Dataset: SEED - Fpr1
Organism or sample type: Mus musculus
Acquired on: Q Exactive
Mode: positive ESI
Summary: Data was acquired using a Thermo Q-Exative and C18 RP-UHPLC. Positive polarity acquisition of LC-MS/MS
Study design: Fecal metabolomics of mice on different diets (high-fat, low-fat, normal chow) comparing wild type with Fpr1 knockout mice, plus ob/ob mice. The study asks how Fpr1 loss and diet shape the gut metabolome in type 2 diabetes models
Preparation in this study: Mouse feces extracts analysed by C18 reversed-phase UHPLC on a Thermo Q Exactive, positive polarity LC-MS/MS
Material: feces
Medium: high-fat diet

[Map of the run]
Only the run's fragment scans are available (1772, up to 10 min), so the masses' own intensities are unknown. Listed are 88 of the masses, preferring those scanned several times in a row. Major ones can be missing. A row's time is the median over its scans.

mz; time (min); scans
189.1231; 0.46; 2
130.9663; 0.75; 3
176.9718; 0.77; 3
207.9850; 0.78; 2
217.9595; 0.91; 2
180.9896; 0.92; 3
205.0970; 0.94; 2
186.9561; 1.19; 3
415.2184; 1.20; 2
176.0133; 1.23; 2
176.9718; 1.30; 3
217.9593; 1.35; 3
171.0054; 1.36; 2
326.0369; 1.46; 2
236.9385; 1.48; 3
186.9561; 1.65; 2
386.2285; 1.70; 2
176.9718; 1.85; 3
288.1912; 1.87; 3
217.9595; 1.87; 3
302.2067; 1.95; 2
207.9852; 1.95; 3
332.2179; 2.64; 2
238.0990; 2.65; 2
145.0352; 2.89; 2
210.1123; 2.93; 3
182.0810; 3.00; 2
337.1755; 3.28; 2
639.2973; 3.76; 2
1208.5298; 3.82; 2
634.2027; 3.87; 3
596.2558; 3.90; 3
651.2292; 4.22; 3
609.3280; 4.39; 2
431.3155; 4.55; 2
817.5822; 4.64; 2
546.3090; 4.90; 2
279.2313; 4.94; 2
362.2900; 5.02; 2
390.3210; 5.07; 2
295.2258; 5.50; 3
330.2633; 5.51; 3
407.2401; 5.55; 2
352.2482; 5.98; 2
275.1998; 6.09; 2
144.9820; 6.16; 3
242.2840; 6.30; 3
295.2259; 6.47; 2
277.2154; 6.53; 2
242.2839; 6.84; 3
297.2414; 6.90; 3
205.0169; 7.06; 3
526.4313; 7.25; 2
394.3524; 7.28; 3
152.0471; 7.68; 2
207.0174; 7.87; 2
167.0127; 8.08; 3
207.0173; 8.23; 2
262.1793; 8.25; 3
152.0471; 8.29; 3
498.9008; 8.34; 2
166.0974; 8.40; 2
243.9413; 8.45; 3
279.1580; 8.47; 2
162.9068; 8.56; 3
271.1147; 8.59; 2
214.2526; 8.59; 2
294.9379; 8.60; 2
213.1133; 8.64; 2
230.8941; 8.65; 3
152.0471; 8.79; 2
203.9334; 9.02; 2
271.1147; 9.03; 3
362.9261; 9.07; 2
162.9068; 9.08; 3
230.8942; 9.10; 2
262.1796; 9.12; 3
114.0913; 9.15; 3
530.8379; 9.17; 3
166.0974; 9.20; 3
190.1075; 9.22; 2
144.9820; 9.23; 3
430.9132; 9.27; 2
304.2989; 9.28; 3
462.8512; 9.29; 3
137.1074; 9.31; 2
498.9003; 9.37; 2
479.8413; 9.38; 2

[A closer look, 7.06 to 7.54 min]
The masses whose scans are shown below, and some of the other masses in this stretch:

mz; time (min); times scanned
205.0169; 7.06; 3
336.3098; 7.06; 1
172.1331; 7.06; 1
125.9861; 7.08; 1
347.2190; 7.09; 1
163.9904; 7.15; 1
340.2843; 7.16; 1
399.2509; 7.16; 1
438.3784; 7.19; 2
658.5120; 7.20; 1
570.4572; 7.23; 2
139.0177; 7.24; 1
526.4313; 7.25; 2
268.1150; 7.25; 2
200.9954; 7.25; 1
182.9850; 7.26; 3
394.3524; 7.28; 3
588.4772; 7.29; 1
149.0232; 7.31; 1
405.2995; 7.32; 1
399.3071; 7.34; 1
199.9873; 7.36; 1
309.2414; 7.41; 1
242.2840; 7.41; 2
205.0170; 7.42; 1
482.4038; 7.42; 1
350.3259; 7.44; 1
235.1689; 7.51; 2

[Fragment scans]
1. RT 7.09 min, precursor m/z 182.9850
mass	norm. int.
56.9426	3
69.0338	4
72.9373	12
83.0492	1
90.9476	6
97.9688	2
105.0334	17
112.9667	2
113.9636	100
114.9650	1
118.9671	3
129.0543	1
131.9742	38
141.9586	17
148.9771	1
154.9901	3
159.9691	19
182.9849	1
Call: Likely inorganic or metal-containing ion. Confidence 0.80.

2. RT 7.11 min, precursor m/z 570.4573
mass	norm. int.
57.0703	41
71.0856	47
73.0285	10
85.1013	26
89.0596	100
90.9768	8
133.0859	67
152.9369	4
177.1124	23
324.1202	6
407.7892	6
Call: [M+NH4]+ of C29H60O9; a weak lead is CCCCCCCCCCCCCOCCOCCOCCOCCOCCOCCOCCOCCO or something close to it. Confidence 0.55. Class: Organooxygen compounds.
Annotated peaks:
  57.0703 C4H9+
  71.0856 C5H11+
  73.0285 C3H5O2+
  85.1013 C6H13+
  89.0596 C4H9O2+
  133.0859 C6H13O3+
  177.1124 C8H17O4+

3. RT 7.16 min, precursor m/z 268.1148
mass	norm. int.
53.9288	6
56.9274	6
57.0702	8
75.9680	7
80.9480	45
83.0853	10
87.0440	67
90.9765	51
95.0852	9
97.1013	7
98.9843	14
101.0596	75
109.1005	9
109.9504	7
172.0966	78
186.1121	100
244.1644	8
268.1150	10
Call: Fragments with one fitting formula: 172.0966 C8H14NO3+, 109.1005 C8H13+, 101.0596 C5H9O2+, 97.1013 C7H13+, 95.0852 C7H11+, 87.0440 C4H7O2+, 83.0853 C6H11+, 57.0702 C4H9+.

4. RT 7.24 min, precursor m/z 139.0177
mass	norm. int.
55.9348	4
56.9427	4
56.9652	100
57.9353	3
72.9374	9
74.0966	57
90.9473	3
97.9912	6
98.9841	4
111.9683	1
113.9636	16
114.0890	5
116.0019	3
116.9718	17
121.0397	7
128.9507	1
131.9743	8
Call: Likely inorganic or metal-containing ion. This scan alone may not settle the call. Confidence 0.78.

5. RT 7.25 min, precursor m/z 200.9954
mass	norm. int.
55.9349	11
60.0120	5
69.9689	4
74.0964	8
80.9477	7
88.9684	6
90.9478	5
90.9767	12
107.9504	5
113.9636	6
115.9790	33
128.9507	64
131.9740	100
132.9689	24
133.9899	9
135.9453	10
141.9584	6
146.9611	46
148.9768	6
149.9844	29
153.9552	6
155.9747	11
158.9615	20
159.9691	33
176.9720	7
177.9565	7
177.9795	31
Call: Likely inorganic or metal-containing ion. Confidence 0.80.

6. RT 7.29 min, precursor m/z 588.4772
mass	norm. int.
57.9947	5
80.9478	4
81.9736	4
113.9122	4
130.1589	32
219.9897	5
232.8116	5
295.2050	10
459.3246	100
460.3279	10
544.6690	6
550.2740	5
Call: Formula candidates: C40H62NO2+, score 0.64. Assuming C40H62NO2+: fragment formulas: 459.3246 C32H43O2+, 295.2050 C21H27O+, 130.1589 C8H20N+.

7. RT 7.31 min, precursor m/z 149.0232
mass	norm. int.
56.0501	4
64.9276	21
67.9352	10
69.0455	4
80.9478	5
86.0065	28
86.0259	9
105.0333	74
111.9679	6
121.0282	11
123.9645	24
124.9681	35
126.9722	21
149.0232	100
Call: Tentative composition C8H5O3+.

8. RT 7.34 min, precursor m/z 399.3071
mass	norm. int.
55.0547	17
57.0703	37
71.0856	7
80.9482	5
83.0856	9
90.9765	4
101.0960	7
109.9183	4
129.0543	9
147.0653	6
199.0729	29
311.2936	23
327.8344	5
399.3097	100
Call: Tentative composition C21H44NaO5+. Another ion of the same compound would help confirm this. Confidence 0.66.
Annotated peaks:
  55.0547 C4H7+
  57.0703 C4H9+
  71.0856 C5H11+
  83.0856 C6H11+
  101.0960 C6H13O+
  129.0543 C6H9O3+
  147.0653 C6H11O4+
  311.2936 C20H39O2+
  399.3097 precursor

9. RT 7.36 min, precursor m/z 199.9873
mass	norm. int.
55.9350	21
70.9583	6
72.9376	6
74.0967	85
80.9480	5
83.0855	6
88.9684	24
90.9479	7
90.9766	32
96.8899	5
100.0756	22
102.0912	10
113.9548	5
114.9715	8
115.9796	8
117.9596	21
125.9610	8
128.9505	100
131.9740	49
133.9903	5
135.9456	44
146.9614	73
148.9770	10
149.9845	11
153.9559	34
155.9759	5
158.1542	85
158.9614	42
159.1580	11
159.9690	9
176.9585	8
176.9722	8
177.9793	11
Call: Likely inorganic or metal-containing ion. Confidence 0.80.

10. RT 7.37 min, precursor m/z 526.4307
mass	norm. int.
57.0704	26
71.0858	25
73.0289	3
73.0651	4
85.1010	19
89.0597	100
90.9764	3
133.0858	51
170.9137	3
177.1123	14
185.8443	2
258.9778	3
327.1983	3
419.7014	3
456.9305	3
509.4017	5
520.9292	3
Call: [M+NH4]+ of C27H56O8; a weak lead is CCCCCCCCCCCCCOCCOCCOCCOCCOCCOCCOCCO or something close to it. Confidence 0.70. Class: Organooxygen compounds.
Annotated peaks:
  57.0704 C4H9+
  71.0858 C5H11+
  85.1010 C6H13+

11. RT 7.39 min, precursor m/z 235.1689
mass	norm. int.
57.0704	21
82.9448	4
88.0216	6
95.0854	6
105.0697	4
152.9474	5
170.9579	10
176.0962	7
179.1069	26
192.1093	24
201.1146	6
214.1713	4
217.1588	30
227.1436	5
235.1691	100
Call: Ion C15H23O2+, likely [M+H]+ of C15H22O2; structure open. Confidence 0.81.
Annotated peaks:
  57.0704 C4H9+
  95.0854 C7H11+
  105.0697 C8H9+
  179.1069 C11H15O2+
  217.1588 C15H21O+
  235.1691 precursor
Chance of each structure for C15H22O2 [M+H]+:
  0.14 3,5-Ditert-butyl-4-hydroxybenzaldehyde, CC(C)(C)c1cc(C=O)cc(C(C)(C)C)c1O
  0.86 none of these

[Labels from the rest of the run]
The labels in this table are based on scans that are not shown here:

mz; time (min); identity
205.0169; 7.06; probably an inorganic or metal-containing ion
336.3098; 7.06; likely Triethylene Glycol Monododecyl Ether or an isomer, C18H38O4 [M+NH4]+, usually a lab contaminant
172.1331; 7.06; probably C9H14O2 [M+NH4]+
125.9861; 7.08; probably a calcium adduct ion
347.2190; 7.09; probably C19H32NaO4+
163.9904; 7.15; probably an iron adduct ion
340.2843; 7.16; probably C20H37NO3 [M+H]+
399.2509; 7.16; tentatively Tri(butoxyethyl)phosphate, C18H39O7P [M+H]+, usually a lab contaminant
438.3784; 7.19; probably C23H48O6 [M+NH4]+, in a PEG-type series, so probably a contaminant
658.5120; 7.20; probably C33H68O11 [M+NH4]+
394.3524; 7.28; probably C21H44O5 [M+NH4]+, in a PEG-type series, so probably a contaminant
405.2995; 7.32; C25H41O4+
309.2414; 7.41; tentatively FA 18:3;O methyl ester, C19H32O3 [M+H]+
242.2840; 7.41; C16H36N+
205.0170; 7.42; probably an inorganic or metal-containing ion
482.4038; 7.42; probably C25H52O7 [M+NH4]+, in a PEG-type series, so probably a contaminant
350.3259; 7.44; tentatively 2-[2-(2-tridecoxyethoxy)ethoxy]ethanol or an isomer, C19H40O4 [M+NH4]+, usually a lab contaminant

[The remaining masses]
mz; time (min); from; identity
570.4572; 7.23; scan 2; tentatively CCCCCCCCCCCCCOCCOCCOCCOCCOCCOCCOCCOCCO or an isomer, C29H60O9 [M+NH4]+, usually a lab contaminant
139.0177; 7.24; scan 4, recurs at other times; probably an inorganic or metal-containing ion (perhaps background, or a peak's tail)
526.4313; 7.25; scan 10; tentatively CCCCCCCCCCCCCOCCOCCOCCOCCOCCOCCOCCO or an isomer, C27H56O8 [M+NH4]+, usually a lab contaminant
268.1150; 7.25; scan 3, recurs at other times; not assigned (perhaps background, or a peak's tail)
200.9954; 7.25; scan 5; probably an inorganic or metal-containing ion
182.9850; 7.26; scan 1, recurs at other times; probably an inorganic or metal-containing ion (perhaps background, or a peak's tail)
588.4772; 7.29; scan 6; not assigned
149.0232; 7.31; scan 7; tentatively C8H5O3+
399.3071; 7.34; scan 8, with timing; probably [M+Na]+ of the molecule that gives 394.3524 (C21H44O5), in a PEG-type series, so probably a contaminant
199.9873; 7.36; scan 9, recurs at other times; probably an inorganic or metal-containing ion (perhaps background, or a peak's tail)
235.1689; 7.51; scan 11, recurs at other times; probably C15H22O2 [M+H]+ (perhaps background, or a peak's tail)

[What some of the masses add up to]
- At 7.28 min, 2 masses probably come from one molecule, C21H44O5, in a PEG-type series, so probably a contaminant: 394.3524 [M+NH4]+ and 399.3071 [M+Na]+.